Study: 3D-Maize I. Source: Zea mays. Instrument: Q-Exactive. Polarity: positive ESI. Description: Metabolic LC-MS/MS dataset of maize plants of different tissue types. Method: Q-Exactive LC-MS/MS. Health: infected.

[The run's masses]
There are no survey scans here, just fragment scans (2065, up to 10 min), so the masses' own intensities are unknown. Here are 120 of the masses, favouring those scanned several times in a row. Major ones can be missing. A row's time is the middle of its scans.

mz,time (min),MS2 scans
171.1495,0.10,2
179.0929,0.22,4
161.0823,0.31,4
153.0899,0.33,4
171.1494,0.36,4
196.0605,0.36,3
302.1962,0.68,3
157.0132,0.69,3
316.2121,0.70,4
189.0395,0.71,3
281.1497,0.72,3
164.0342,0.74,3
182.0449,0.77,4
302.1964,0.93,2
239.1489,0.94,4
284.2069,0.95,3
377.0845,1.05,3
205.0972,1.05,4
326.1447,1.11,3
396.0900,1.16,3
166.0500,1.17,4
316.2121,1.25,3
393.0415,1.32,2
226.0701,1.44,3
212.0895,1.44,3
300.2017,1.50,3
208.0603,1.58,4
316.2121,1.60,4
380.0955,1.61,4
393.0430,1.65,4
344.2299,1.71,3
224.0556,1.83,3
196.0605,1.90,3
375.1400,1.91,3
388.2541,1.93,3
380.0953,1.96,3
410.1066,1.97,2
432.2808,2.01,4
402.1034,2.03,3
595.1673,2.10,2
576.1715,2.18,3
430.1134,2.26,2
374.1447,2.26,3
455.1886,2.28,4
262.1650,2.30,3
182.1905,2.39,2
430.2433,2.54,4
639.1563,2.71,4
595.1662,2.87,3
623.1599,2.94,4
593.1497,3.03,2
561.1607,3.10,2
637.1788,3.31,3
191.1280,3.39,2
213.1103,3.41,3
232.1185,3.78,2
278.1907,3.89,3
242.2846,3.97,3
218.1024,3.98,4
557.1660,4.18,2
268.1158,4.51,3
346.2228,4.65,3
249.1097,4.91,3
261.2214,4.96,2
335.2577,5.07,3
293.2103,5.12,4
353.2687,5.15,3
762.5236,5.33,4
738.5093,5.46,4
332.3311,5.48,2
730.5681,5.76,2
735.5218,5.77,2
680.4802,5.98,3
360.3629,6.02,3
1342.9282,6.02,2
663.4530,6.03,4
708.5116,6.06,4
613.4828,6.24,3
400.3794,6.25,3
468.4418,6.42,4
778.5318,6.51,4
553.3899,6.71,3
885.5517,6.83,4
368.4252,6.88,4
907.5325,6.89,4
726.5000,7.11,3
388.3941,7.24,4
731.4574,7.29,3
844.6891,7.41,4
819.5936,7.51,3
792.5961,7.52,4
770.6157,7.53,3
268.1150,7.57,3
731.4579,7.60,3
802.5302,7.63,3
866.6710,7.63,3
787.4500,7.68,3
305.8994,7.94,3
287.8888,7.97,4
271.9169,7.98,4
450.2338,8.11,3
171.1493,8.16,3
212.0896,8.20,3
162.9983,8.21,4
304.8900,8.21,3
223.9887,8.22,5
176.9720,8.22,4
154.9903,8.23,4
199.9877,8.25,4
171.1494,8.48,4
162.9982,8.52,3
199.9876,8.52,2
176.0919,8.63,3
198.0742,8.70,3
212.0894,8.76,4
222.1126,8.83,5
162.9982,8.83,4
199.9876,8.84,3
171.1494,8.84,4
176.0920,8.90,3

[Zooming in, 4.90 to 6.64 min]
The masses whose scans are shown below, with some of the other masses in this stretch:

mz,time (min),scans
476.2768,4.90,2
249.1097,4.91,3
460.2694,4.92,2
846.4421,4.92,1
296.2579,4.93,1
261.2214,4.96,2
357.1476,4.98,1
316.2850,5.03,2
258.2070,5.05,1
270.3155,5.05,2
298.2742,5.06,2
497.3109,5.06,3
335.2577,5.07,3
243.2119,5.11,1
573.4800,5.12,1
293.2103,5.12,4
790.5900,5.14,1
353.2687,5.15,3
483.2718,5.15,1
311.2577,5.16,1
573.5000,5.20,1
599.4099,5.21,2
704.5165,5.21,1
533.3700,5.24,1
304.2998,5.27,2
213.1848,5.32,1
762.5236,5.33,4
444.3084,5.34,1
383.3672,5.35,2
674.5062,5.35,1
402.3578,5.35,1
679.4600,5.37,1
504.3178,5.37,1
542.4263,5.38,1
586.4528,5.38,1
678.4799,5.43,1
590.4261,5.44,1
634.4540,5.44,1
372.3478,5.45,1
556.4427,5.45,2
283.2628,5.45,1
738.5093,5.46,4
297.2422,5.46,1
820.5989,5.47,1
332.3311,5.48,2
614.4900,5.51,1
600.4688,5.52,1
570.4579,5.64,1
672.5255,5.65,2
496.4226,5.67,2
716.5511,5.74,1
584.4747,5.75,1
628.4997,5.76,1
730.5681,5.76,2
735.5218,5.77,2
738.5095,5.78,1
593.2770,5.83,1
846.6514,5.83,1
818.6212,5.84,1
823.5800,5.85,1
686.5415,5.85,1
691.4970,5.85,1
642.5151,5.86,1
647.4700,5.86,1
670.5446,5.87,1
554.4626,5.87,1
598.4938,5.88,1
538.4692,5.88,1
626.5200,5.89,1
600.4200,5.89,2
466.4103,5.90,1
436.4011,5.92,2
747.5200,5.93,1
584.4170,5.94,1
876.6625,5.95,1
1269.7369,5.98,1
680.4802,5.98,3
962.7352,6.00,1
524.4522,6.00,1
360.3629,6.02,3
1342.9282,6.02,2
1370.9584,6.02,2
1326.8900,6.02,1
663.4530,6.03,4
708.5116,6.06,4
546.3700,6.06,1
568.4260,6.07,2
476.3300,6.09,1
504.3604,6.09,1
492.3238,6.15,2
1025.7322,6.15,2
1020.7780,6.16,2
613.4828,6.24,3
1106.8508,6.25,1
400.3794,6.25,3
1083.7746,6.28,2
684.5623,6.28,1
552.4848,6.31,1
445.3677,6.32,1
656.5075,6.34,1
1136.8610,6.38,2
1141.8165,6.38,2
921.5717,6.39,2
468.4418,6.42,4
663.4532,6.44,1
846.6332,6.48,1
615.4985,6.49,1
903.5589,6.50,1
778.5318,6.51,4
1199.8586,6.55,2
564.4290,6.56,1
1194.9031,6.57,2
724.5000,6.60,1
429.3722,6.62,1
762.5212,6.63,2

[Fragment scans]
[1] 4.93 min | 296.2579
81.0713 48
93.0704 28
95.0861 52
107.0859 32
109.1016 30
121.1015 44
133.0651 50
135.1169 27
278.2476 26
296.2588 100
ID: Ion formula C18H34NO2+; adduct and structure open.

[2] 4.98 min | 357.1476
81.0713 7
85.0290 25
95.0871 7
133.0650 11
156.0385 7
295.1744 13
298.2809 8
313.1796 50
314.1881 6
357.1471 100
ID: Low-mass fragments fit 85.0290 C4H5O2+.

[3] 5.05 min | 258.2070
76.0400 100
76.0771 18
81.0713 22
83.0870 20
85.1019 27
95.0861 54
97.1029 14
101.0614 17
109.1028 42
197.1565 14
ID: Likely N-Lauroylglycine, CCCCCCCCCCCC(=O)NCC(=O)O or a close isomer (C14H27NO3, [M+H]+). A better scan would help confirm this.
Assigned peaks: 76.0400 = C2H6NO2+ | 85.1019 = C6H13+ | 95.0861 = C7H11+

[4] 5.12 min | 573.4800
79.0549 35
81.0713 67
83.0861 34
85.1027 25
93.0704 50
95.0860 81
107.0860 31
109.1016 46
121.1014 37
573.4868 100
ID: Low-mass fragments fit 121.1014 C9H13+, 109.1016 C8H13+, 107.0860 C8H11+, 95.0860 C7H11+, 93.0704 C7H9+, 83.0861 C6H11+, 79.0549 C6H7+.

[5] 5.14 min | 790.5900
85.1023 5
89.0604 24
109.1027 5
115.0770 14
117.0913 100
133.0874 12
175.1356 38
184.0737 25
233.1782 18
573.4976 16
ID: Best ion formula, uncertain: C39H84NO14+. A better scan would help confirm this.
Assigned peaks: 85.1023 = C6H13+ | 89.0604 = C4H9O2+ | 117.0913 = C6H13O2+ | 175.1356 = C12H17N+• | 233.1782 = C15H23NO+•

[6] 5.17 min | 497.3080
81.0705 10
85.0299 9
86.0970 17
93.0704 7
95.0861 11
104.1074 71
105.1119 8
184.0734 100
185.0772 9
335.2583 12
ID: Low-mass fragments fit 104.1074 C5H14NO+, 95.0861 C7H11+, 93.0704 C7H9+, 86.0970 C5H12N+, 81.0705 C6H9+. Commonly read as 104.1074 (choline), though other structures fit.

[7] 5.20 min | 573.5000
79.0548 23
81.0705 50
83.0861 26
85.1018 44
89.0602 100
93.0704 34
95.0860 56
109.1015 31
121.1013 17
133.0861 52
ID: Low-mass fragments fit 121.1013 C9H13+, 109.1015 C8H13+, 95.0860 C7H11+, 93.0704 C7H9+, 89.0602 C4H9O2+, 85.1018 C6H13+, 83.0861 C6H11+, 81.0705 C6H9+, 79.0548 C6H7+. Commonly read as 89.0602 (polyethylene glycol unit), though other structures fit.

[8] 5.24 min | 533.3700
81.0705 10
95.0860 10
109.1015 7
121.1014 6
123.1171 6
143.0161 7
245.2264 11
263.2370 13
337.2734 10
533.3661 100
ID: Ranked ion formulas (unconfirmed): C28H53O9+ 0.39; C29H49N4O5+ 0.18. Low-mass fragments fit 123.1171 C9H15+, 121.1014 C9H13+, 109.1015 C8H13+, 95.0860 C7H11+, 81.0705 C6H9+.

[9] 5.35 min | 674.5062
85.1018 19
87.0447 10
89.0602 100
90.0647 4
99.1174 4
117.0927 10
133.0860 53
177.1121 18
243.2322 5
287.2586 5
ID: Tentatively CCCCCCCCCCCOCCOCCOCCOCCOCCOCCOCCOCCOCCOCCOCCO or a related isomer (C33H68O12, [M+NH4]+). Class: Organooxygen compounds.
Assigned peaks: 85.1018 = C6H13+ | 87.0447 = C4H7O2+ | 89.0602 = C4H9O2+ | 133.0860 = C6H13O3+ | 177.1121 = C8H17O4+ | 243.2322 = C15H31O2+ | 287.2586 = C17H35O3+

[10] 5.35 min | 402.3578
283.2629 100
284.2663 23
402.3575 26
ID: Likely 2-hexadecanoyloxyethyl-bis(2-hydroxyethyl)-methylazanium, CCCCCCCCCCCCCCCC(=O)OCC[N+](C)(CCO)CCO or a close isomer (C23H48NO4, [M]+).
Assigned peaks: 283.2629 = C18H35O2+ | 402.3575 = C23H48NO4+ precursor

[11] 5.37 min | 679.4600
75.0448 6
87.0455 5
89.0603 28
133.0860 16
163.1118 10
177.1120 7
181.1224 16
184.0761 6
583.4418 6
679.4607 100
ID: Elutes with scan 9, and together they fit one molecule, C33H68O12, as [M+NH4]+ there and [M+Na]+ here. The ion is then C33H68NaO12+.
Assigned peaks: 75.0448 = C3H7O2+ | 89.0603 = C4H9O2+ | 133.0860 = C6H13O3+ | 163.1118 = C11H15O+ | 177.1120 = C8H17O4+ | 181.1224 = C11H17O2+ | 583.4418 = C30H63O10+ | 679.4607 = C33H68NaO12+ precursor

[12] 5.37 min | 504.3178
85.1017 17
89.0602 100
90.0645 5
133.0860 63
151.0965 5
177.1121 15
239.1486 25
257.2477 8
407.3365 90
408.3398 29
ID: Tentatively C12-alkyl-5-ethoxy-sulfate, CCCCCCCCCCCCOCCOCCOCCOCCOCCOS(=O)(=O)O or a related isomer (C22H46O9S, [M+NH4]+). A better scan would help confirm this.
Assigned peaks: 85.1017 = C6H13+ | 89.0602 = C4H9O2+ | 133.0860 = C6H13O3+ | 151.0965 = C6H15O4+ | 177.1121 = C8H17O4+ | 239.1486 = C10H23O6+ | 257.2477 = C16H33O2+ | 407.3365 = C22H47O6+

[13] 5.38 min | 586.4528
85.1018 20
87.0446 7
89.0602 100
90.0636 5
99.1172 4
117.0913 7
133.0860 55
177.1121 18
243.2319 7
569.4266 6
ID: Tentatively CCCCCCCCCCCOCCOCCOCCOCCOCCOCCOCCOCCOCCO or a related isomer (C29H60O10, [M+NH4]+). Class: Organooxygen compounds.
Assigned peaks: 85.1018 = C6H13+ | 87.0446 = C4H7O2+ | 89.0602 = C4H9O2+ | 99.1172 = C7H15+ | 117.0913 = C6H13O2+ | 133.0860 = C6H13O3+ | 177.1121 = C8H17O4+ | 243.2319 = C15H31O2+ | 569.4266 = C29H61O10+

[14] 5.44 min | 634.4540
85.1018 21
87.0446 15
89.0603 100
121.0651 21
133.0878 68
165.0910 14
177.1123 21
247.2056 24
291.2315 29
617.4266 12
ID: Tentatively Nonoxynol-9, CCCCCCCCCc1ccc(OCCOCCOCCOCCOCCOCCOCCOCCOCCO)cc1 (C33H60O10, [M+NH4]+).
Possible structures for C33H60O10 [M+NH4]+ (probability): Nonoxynol-9, CCCCCCCCCc1ccc(OCCOCCOCCOCCOCCOCCOCCOCCOCCO)cc1 (52%) | CCCCCCC(C)(C)c1ccc(OCCOCCOCCOCCOCCOCCOCCOCCOCCO)cc1 (8%) | CCC(C)CC(C)(CC)c1ccc(OCCOCCOCCOCCOCCOCCOCCOCCOCCO)cc1 (6%) | CCC(C)CCC(CC)c1ccc(OCCOCCOCCOCCOCCOCCOCCOCCOCCO)cc1 (6%) | none of these (28%)
Assigned peaks: 85.1018 = C6H13+ | 87.0446 = C4H7O2+ | 89.0603 = C4H9O2+ | 121.0651 = C8H9O+ | 165.0910 = C10H13O2+ | 177.1123 = C8H17O4+ | 247.2056 = C17H27O+ | 291.2315 = C19H31O2+ | 617.4266 = C33H61O10+

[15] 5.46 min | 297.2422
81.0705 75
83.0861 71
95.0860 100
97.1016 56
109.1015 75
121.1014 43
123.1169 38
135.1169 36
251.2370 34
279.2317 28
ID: Ion formula C18H33O3+; adduct and structure open.
Assigned peaks: 81.0705 = C6H9+ | 83.0861 = C6H11+ | 95.0860 = C7H11+ | 97.1016 = C7H13+ | 109.1015 = C8H13+ | 121.1014 = C9H13+ | 123.1169 = C9H15+ | 135.1169 = C10H15+ | 251.2370 = C17H31O+ | 279.2317 = C18H31O2+

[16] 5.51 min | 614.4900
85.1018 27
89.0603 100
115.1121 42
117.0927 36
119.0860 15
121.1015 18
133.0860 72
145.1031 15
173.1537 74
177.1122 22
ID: Low-mass fragments fit 121.1015 C9H13+, 119.0860 C9H11+, 115.1121 C7H15O+, 89.0603 C4H9O2+, 85.1018 C6H13+. Commonly read as 89.0603 (polyethylene glycol unit), though other structures fit.

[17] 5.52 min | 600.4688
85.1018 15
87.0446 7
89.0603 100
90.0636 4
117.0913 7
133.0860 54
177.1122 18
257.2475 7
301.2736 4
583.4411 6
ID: C30H66NO10+; most likely C30H62O10 as [M+NH4]+. No structure assigned. Class: Organooxygen compounds.
Possible structures for C30H62O10 [M+NH4]+ (probability): CCCCCCCCCCOCC(C)OCC(C)OCCOCCOCCOCCOCCOCCOCCO (51%) | Polidocanol, CCCCCCCCCCCCOCCOCCOCCOCCOCCOCCOCCOCCOCCO (3%) | none of these (46%)
Assigned peaks: 85.1018 = C6H13+ | 87.0446 = C4H7O2+ | 89.0603 = C4H9O2+ | 117.0913 = C6H13O2+ | 133.0860 = C6H13O3+ | 177.1122 = C8H17O4+ | 257.2475 = C16H33O2+ | 301.2736 = C18H37O3+ | 583.4411 = C30H63O10+

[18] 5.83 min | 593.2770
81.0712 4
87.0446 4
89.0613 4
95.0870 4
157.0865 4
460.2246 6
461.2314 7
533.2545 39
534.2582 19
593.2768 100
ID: Low-mass fragments fit 157.0865 C8H13O3+, 87.0446 C4H7O2+.

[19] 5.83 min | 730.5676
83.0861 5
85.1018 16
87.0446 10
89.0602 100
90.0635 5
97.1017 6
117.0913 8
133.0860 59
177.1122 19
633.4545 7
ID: Tentatively CCCCCCCCCCCCCCCOCCOCCOCCOCCOCCOCCOCCOCCOCCOCCOCCO or a related isomer (C37H76O12, [M+NH4]+). Class: Organooxygen compounds.
Possible structures for C37H76O12 [M+NH4]+ (probability): CCCCCCCCCCCCCCCOCCOCCOCCOCCOCCOCCOCCOCCOCCOCCOCCO (41%) | none of these (59%)
Assigned peaks: 83.0861 = C6H11+ | 85.1018 = C6H13+ | 87.0446 = C4H7O2+ | 89.0602 = C4H9O2+ | 97.1017 = C7H13+ | 117.0913 = C6H13O2+ | 133.0860 = C6H13O3+ | 177.1122 = C8H17O4+

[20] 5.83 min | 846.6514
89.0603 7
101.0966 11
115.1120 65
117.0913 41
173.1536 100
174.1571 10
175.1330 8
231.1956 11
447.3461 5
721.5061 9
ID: C43H92NO14+; most likely C43H88O14 as [M+NH4]+. No structure assigned. Class: Organooxygen compounds.
Possible structures for C43H88O14 [M+NH4]+ (probability): CCCCOCC(C)OCC(C)OCC(C)OCC(C)OCC(C)OCC(C)OCC(C)OCC(C)OCC(C)OCC(C)OCC(C)OCC(C)OCC(C)O (in silico) (17%) | CCCCOC(C)COC(C)COC(C)COC(C)COC(C)COC(C)COC(C)COC(C)COC(C)COC(C)COC(C)COC(C)COC(C)CO (9%) | none of these (74%)
Assigned peaks: 89.0603 = C4H9O2+ | 101.0966 = C6H13O+ | 115.1120 = C7H15O+ | 117.0913 = C6H13O2+ | 173.1536 = C10H21O2+ | 175.1330 = C9H19O3+ | 231.1956 = C13H27O3+ | 447.3461 = C28H47O4+

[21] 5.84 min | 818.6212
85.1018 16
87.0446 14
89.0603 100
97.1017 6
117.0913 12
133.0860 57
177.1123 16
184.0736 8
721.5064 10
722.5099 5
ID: C41H88NO14+; most likely C41H84O14 as [M+NH4]+. No structure assigned.
Possible structures for C41H84O14 [M+NH4]+ (probability): CCCCCCCCCCCCCCCOCCOCCOCCOCCOCCOCCOCCOCCOCCOCCOCCOCCOCCO (50%) | none of these (50%)
Assigned peaks: 85.1018 = C6H13+ | 87.0446 = C4H7O2+ | 89.0603 = C4H9O2+ | 97.1017 = C7H13+ | 117.0913 = C6H13O2+ | 133.0860 = C6H13O3+ | 177.1123 = C8H17O4+

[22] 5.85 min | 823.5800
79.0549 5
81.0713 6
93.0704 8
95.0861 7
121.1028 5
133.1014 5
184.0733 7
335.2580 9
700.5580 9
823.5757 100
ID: Low-mass fragments fit 133.1014 C10H13+, 95.0861 C7H11+, 93.0704 C7H9+, 79.0549 C6H7+.

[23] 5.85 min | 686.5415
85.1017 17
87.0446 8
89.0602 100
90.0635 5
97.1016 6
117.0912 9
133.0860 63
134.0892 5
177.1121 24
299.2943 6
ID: Tentatively CCCCCCCCCCCCCCCOCCOCCOCCOCCOCCOCCOCCOCCOCCOCCO or a related isomer (C35H72O11, [M+NH4]+). Class: Organooxygen compounds.
Assigned peaks: 85.1017 = C6H13+ | 87.0446 = C4H7O2+ | 89.0602 = C4H9O2+ | 97.1016 = C7H13+ | 117.0912 = C6H13O2+ | 133.0860 = C6H13O3+ | 177.1121 = C8H17O4+ | 299.2943 = C19H39O2+

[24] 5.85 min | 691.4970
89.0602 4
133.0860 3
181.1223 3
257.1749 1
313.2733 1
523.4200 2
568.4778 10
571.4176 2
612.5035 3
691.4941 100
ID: Comes out with scan 23, and the two masses fit one molecule, C35H72O11, as [M+NH4]+ there and [M+Na]+ here. The ion is then C35H72NaO11+.
Assigned peaks: 89.0602 = C4H9O2+ | 133.0860 = C6H13O3+ | 181.1223 = C11H17O2+ | 257.1749 = C14H25O4+ | 313.2733 = C19H37O3+ | 523.4200 = C28H59O8+ | 571.4176 = C30H60NaO8+ | 691.4941 = C35H72NaO11+ precursor

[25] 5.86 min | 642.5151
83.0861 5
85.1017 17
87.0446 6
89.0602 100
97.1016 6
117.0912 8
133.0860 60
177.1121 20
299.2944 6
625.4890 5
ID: Tentatively CCCCCCCCCCCCCCCOCCOCCOCCOCCOCCOCCOCCOCCOCCO or a related isomer (C33H68O10, [M+NH4]+). Class: Organooxygen compounds.
Assigned peaks: 83.0861 = C6H11+ | 85.1017 = C6H13+ | 87.0446 = C4H7O2+ | 89.0602 = C4H9O2+ | 97.1016 = C7H13+ | 117.0912 = C6H13O2+ | 133.0860 = C6H13O3+ | 177.1121 = C8H17O4+ | 299.2944 = C19H39O2+ | 625.4890 = C33H69O10+

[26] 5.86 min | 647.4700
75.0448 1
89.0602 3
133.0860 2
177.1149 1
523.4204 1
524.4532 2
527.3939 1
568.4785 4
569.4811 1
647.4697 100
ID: Elutes with scan 25, and together they fit one molecule, C33H68O10, as [M+NH4]+ there and [M+Na]+ here. So this ion is probably C33H68NaO10+.
Assigned peaks: 75.0448 = C3H7O2+ | 89.0602 = C4H9O2+ | 133.0860 = C6H13O3+ | 523.4204 = C28H59O8+ | 647.4697 = C33H68NaO10+ precursor

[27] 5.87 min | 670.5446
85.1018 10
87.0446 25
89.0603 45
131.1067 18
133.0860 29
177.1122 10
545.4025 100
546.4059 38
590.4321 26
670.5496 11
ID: Ion formula C35H76NO10+; adduct and structure open. Much of the strong signal is not assigned to this ion.

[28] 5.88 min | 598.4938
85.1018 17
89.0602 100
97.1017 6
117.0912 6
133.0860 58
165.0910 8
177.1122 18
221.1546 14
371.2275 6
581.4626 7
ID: Low-mass fragments fit 117.0912 C6H13O2+, 97.1017 C7H13+, 89.0602 C4H9O2+, 85.1018 C6H13+. Commonly read as 89.0602 (polyethylene glycol unit), though other structures fit.

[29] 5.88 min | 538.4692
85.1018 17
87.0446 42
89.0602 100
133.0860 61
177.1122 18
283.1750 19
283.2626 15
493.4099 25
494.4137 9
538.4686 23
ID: Low-mass fragments fit 89.0602 C4H9O2+, 87.0446 C4H7O2+, 85.1018 C6H13+. Commonly read as 89.0602 (polyethylene glycol unit), though other structures fit.

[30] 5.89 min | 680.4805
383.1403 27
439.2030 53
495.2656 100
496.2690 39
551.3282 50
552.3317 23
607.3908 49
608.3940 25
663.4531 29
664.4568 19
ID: [M+NH4]+ of C42H63O4P, probably Tris(2,4-di-tert-butylphenyl)phosphate, CC(C)(C)c1ccc(OP(=O)(Oc2ccc(C(C)(C)C)cc2C(C)(C)C)Oc2ccc(C(C)(C)C)cc2C(C)(C)C)c(C(C)(C)C)c1. Class: Organic phosphoric acids and derivatives.
Possible structures for C42H63O4P [M+NH4]+ (probability): Tris(2,4-di-tert-butylphenyl)phosphate, CC(C)(C)c1ccc(OP(=O)(Oc2ccc(C(C)(C)C)cc2C(C)(C)C)Oc2ccc(C(C)(C)C)cc2C(C)(C)C)c(C(C)(C)C)c1 (86%) | none of these (14%)
Assigned peaks: 383.1403 = C22H24O4P+ | 439.2030 = C26H32O4P+ | 495.2656 = C30H40O4P+ | 551.3282 = C34H48O4P+ | 607.3908 = C38H56O4P+ | 663.4531 = C42H64O4P+

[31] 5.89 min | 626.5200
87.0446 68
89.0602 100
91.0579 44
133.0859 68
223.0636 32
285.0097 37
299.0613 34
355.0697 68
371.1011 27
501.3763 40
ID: Ion formula C33H72NO9+; adduct and structure open. A better scan would help confirm this.

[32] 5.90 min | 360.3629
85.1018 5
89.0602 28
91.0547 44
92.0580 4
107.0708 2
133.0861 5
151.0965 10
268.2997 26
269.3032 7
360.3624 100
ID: Ion formula C25H46N+; adduct and structure open. Class: Benzene and substituted derivatives. A better scan would help confirm this.
Assigned peaks: 85.1018 = C6H13+ | 91.0547 = C7H7+ | 268.2997 = C18H38N+ | 360.3624 = C25H46N+ precursor

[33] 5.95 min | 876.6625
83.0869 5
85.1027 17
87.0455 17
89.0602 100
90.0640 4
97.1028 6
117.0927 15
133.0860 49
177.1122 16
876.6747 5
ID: Best ion formula, uncertain: C44H94NO15+. This spectrum alone may not be enough to confirm it.
Possible structures for C44H90O15 [M+NH4]+ (probability): CCCCCCCCCCCCCCCCOCCOCCOCCOCCOCCOCCOCCOCCOCCOCCOCCOCCOCCOCCO (15%) | none of these (85%)
Assigned peaks: 89.0602 = C4H9O2+ | 133.0860 = C6H13O3+ | 177.1122 = C8H17O4+

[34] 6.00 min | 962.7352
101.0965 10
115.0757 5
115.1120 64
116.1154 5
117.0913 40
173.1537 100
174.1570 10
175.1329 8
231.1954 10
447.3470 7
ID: Best ion formula, uncertain: C49H104NO16+.
Possible structures for C49H100O16 [M+NH4]+ (probability): CCCCOCC(C)OCC(C)OCC(C)OCC(C)OCC(C)OCC(C)OCC(C)OCC(C)OCC(C)OCC(C)OCC(C)OCC(C)OCC(C)OCC(C)OCC(C)O (in silico) (13%) | none of these (87%)
Assigned peaks: 101.0965 = C6H13O+ | 115.0757 = C6H11O2+ | 115.1120 = C7H15O+ | 117.0913 = C6H13O2+ | 173.1537 = C10H21O2+ | 175.1329 = C9H19O3+ | 231.1954 = C13H27O3+ | 447.3470 = C28H47O4+

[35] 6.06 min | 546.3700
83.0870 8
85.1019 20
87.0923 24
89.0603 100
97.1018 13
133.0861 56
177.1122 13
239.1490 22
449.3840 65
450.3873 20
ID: C25H56NO9S+; most likely C25H52O9S as [M+NH4]+. No structure assigned. Class: Organic sulfuric acids and derivatives.
Possible structures for C25H52O9S [M+NH4]+ (probability): CCCCCCCCCCCCCCCOCCOCCOCCOCCOCCOS(=O)(=O)O (47%) | none of these (53%)
Assigned peaks: 85.1019 = C6H13+ | 89.0603 = C4H9O2+ | 97.1018 = C7H13+ | 133.0861 = C6H13O3+ | 177.1122 = C8H17O4+ | 239.1490 = C10H23O6+ | 449.3840 = C25H53O6+

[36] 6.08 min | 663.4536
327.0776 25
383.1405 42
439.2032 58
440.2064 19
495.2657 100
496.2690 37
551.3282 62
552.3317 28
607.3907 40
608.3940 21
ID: Appears at about the same time as scan 30, and together they fit one molecule, C42H63O4P, as [M+NH4]+ there and [M+H]+ here. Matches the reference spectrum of Tris(2,4-di-tert-butylphenyl)phosphate. Formula C42H63O4P, ion [M+H]+, structure CC(C)(C)c1ccc(OP(=O)(Oc2ccc(C(C)(C)C)cc2C(C)(C)C)Oc2ccc(C(C)(C)C)cc2C(C)(C)C)c(C(C)(C)C)c1. Regioisomers cannot be ruled out by MS2.
Assigned peaks: 327.0776 = C18H16O4P+ | 383.1405 = C22H24O4P+ | 439.2032 = C26H32O4P+ | 495.2657 = C30H40O4P+ | 551.3282 = C34H48O4P+ | 607.3907 = C38H56O4P+

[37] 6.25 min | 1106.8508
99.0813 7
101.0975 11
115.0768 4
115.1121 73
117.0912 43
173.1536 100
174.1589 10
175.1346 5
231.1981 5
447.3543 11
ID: Low-mass fragments fit 115.1121 C7H15O+, 99.0813 C6H11O+.

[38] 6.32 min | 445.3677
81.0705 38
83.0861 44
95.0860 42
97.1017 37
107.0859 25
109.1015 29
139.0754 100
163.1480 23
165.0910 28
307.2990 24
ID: Ion formula C29H49O3+; adduct and structure open.
Possible structures for C29H48O3 [M+H]+ (probability): Cc1c(C)c2c(c(C=O)c1O)CCC(C)(CCCC(C)CCCC(C)CCCC(C)C)O2 (8%) | CC(=CCC1=C(C)C(=O)C2(C)OC2(C)C1=O)CCCC(C)CCCC(C)CCCC(C)C (4%) | none of these (88%)
Assigned peaks: 81.0705 = C6H9+ | 83.0861 = C6H11+ | 95.0860 = C7H11+ | 97.1017 = C7H13+ | 107.0859 = C8H11+ | 109.1015 = C8H13+ | 139.0754 = C8H11O2+ | 163.1480 = C12H19+ | 165.0910 = C10H13O2+ | 307.2990 = C21H39O+

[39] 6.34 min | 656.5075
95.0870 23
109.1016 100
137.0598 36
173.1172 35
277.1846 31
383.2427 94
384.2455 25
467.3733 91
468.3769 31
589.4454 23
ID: Ion formula C37H70NO8+; adduct and structure open.
Assigned peaks: 109.1016 = C8H13+ | 137.0598 = C8H9O2+ | 173.1172 = C9H17O3+ | 277.1846 = C20H23N+• | 383.2427 = C21H35O6+ | 467.3733 = C28H51O5+ | 589.4454 = C36H61O6+

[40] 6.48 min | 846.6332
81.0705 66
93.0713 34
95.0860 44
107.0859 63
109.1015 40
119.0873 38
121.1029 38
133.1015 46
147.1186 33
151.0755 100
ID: Low-mass fragments fit 133.1015 C10H13+, 109.1015 C8H13+, 107.0859 C8H11+, 95.0860 C7H11+, 81.0705 C6H9+.

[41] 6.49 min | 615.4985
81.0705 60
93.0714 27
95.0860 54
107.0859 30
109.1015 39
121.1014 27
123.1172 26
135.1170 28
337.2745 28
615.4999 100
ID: Ion formula C39H67O5+; adduct and structure open. Class: Glycerolipids.
Assigned peaks: 81.0705 = C6H9+ | 95.0860 = C7H11+ | 107.0859 = C8H11+ | 109.1015 = C8H13+ | 121.1014 = C9H13+ | 123.1172 = C9H15+ | 135.1170 = C10H15+ | 337.2745 = C21H37O3+ | 615.4999 = C39H67O5+ precursor

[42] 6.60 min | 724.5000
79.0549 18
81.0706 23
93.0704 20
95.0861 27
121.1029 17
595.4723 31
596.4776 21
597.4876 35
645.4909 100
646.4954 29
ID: Low-mass fragments fit 95.0861 C7H11+, 93.0704 C7H9+, 81.0706 C6H9+, 79.0549 C6H7+.

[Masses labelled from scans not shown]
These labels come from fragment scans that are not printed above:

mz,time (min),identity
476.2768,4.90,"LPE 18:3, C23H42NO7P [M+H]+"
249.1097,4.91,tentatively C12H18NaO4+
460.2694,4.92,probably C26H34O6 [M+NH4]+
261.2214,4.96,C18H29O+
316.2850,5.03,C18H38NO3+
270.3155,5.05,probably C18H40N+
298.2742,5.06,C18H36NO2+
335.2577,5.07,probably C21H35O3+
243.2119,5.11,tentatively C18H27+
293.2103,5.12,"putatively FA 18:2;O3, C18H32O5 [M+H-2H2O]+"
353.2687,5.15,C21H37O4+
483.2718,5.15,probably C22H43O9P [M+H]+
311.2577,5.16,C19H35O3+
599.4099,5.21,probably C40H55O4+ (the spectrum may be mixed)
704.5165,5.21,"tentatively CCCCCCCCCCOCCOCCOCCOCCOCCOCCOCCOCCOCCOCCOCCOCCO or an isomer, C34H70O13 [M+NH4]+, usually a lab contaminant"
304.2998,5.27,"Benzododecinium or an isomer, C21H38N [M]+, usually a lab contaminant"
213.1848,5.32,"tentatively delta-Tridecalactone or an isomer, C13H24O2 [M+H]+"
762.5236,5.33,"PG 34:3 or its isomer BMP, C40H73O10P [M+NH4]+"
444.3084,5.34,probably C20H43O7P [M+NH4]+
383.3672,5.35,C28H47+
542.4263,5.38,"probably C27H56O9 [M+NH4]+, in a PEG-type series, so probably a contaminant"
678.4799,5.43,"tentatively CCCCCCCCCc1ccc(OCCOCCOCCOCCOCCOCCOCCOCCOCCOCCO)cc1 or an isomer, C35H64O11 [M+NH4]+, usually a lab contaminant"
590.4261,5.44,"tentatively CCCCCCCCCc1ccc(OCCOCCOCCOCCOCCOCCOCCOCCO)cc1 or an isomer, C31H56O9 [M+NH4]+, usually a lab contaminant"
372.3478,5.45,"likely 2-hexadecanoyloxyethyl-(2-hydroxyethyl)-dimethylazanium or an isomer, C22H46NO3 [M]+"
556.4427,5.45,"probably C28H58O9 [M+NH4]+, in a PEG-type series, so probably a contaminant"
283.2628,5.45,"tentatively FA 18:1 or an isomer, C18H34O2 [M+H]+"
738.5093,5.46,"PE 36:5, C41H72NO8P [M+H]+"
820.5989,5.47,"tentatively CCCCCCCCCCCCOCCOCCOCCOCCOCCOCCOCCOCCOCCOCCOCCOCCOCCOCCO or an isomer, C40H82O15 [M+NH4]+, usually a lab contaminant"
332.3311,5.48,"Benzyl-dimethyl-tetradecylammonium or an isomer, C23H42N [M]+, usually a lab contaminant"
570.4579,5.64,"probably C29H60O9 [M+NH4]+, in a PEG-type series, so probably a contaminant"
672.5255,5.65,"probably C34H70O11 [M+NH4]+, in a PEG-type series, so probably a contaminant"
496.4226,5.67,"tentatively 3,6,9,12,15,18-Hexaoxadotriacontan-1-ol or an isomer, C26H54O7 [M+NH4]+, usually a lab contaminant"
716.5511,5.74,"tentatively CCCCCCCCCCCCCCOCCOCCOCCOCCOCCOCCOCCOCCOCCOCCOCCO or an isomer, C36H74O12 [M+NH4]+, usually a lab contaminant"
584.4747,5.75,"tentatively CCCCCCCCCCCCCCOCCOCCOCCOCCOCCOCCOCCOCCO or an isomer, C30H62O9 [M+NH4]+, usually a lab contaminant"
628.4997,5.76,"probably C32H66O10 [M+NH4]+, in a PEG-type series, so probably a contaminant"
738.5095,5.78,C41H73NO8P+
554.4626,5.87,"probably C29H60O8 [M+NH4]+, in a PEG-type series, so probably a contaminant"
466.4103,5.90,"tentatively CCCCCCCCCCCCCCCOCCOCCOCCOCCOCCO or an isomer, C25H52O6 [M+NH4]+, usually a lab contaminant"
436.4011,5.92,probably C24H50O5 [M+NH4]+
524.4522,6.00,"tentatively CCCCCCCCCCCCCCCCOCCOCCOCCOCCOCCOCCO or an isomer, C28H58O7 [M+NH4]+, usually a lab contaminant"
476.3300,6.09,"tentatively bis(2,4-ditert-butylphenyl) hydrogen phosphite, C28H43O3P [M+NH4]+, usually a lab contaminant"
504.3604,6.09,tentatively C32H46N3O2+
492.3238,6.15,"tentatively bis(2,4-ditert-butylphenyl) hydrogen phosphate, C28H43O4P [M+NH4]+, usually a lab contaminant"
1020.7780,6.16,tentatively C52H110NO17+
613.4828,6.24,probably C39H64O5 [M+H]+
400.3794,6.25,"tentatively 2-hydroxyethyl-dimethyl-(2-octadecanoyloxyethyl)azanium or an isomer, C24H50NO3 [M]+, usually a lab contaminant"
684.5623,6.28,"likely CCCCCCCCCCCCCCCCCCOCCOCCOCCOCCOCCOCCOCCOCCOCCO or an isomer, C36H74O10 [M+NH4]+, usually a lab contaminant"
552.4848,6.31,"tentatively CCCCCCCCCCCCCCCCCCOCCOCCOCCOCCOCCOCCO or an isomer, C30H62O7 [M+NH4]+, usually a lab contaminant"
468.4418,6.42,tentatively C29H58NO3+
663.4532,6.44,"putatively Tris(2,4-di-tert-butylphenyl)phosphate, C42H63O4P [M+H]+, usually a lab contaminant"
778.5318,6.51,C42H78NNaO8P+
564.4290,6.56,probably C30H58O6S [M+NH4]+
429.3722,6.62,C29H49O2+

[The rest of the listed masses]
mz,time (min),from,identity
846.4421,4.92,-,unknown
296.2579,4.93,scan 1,probably C18H34NO2+
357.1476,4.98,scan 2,unknown
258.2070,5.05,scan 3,"likely N-Lauroylglycine or an isomer, C14H27NO3 [M+H]+"
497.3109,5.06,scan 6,unknown
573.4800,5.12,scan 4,unknown
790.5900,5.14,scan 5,tentatively C39H84NO14+
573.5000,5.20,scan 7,unknown
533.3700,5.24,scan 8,unknown
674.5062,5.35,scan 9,"tentatively CCCCCCCCCCCOCCOCCOCCOCCOCCOCCOCCOCCOCCOCCOCCO or an isomer, C33H68O12 [M+NH4]+, usually a lab contaminant"
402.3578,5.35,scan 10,"likely 2-hexadecanoyloxyethyl-bis(2-hydroxyethyl)-methylazanium or an isomer, C23H48NO4 [M]+, usually a lab contaminant"
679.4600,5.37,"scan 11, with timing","probably [M+Na]+ of the molecule that gives 674.5062 (C33H68O12), usually a lab contaminant"
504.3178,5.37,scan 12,"tentatively C12-alkyl-5-ethoxy-sulfate or an isomer, C22H46O9S [M+NH4]+, usually a lab contaminant"
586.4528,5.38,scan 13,"tentatively CCCCCCCCCCCOCCOCCOCCOCCOCCOCCOCCOCCOCCO or an isomer, C29H60O10 [M+NH4]+, usually a lab contaminant"
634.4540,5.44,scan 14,"tentatively Nonoxynol-9, C33H60O10 [M+NH4]+, usually a lab contaminant"
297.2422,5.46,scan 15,C18H33O3+
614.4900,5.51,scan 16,unknown
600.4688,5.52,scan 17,"probably C30H62O10 [M+NH4]+, in a PEG-type series, so probably a contaminant"
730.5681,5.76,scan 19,"tentatively CCCCCCCCCCCCCCCOCCOCCOCCOCCOCCOCCOCCOCCOCCOCCOCCO or an isomer, C37H76O12 [M+NH4]+, usually a lab contaminant"
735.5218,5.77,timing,"probably [M+Na]+ of the molecule that gives 730.5681 (C37H76O12), usually a lab contaminant"
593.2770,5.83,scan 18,unknown
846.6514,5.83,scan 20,probably C43H88O14 [M+NH4]+
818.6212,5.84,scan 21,probably C41H84O14 [M+NH4]+
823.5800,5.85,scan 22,unknown
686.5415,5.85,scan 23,"tentatively CCCCCCCCCCCCCCCOCCOCCOCCOCCOCCOCCOCCOCCOCCOCCO or an isomer, C35H72O11 [M+NH4]+, usually a lab contaminant"
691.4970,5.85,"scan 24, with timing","probably [M+Na]+ of the molecule that gives 686.5415 (C35H72O11), usually a lab contaminant"
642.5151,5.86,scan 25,"tentatively CCCCCCCCCCCCCCCOCCOCCOCCOCCOCCOCCOCCOCCOCCO or an isomer, C33H68O10 [M+NH4]+, usually a lab contaminant"
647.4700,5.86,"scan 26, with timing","probably [M+Na]+ of the molecule that gives 642.5151 (tentatively CCCCCCCCCCCCCCCOCCOCCOCCOCCOCCOCCOCCOCCOCCO or an isomer), usually a lab contaminant"
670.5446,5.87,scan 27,probably C35H76NO10+ (the spectrum may be mixed)
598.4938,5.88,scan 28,unknown
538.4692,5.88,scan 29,unknown
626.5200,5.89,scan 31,probably C33H72NO9+
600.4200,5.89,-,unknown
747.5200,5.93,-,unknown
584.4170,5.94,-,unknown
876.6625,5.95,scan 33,tentatively C44H94NO15+
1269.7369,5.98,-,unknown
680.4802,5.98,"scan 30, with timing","probably [M+NH4]+ of the molecule that gives 663.4530 (putatively Tris(2,4-di-tert-butylphenyl)phosphate), usually a lab contaminant"
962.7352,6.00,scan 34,tentatively C49H104NO16+
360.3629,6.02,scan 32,probably C25H46N+
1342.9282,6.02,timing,"probably [2M+NH4]+ of the molecule that gives 663.4530 (putatively Tris(2,4-di-tert-butylphenyl)phosphate), usually a lab contaminant"
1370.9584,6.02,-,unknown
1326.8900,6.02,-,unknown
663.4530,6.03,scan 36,"putatively Tris(2,4-di-tert-butylphenyl)phosphate, C42H63O4P [M+H]+, usually a lab contaminant"
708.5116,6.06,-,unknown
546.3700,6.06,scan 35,probably C25H52O9S [M+NH4]+
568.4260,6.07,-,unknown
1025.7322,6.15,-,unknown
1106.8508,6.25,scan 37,unknown
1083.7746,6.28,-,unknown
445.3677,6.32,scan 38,C29H49O3+
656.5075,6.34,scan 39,C37H70NO8+
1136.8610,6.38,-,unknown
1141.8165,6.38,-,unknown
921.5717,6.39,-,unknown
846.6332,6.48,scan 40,unknown
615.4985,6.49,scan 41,C39H67O5+
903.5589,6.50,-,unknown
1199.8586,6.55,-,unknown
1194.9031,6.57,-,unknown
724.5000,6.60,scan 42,unknown
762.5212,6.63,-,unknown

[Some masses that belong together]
- At 5.35 min, 2 masses probably come from one molecule, tentatively CCCCCCCCCCCOCCOCCOCCOCCOCCOCCOCCOCCOCCOCCOCCO or an isomer (C33H68O12), usually a lab contaminant: 674.5062 [M+NH4]+ and 679.4600 [M+Na]+.
- At 5.76 min, 2 masses probably come from one molecule, tentatively CCCCCCCCCCCCCCCOCCOCCOCCOCCOCCOCCOCCOCCOCCOCCOCCO or an isomer (C37H76O12), usually a lab contaminant: 730.5681 [M+NH4]+ and 735.5218 [M+Na]+.
- At 5.85 min, 2 masses probably come from one molecule, tentatively CCCCCCCCCCCCCCCOCCOCCOCCOCCOCCOCCOCCOCCOCCOCCO or an isomer (C35H72O11), usually a lab contaminant: 686.5415 [M+NH4]+ and 691.4970 [M+Na]+.
- At 5.86 min, 2 masses probably come from one molecule, tentatively CCCCCCCCCCCCCCCOCCOCCOCCOCCOCCOCCOCCOCCOCCO or an isomer (C33H68O10), usually a lab contaminant: 642.5151 [M+NH4]+ and 647.4700 [M+Na]+.
- At 6.03 min, 3 masses probably come from one molecule, putatively Tris(2,4-di-tert-butylphenyl)phosphate (C42H63O4P), usually a lab contaminant: 663.4530 [M+H]+, 680.4802 [M+NH4]+ and 1342.9282 [2M+NH4]+.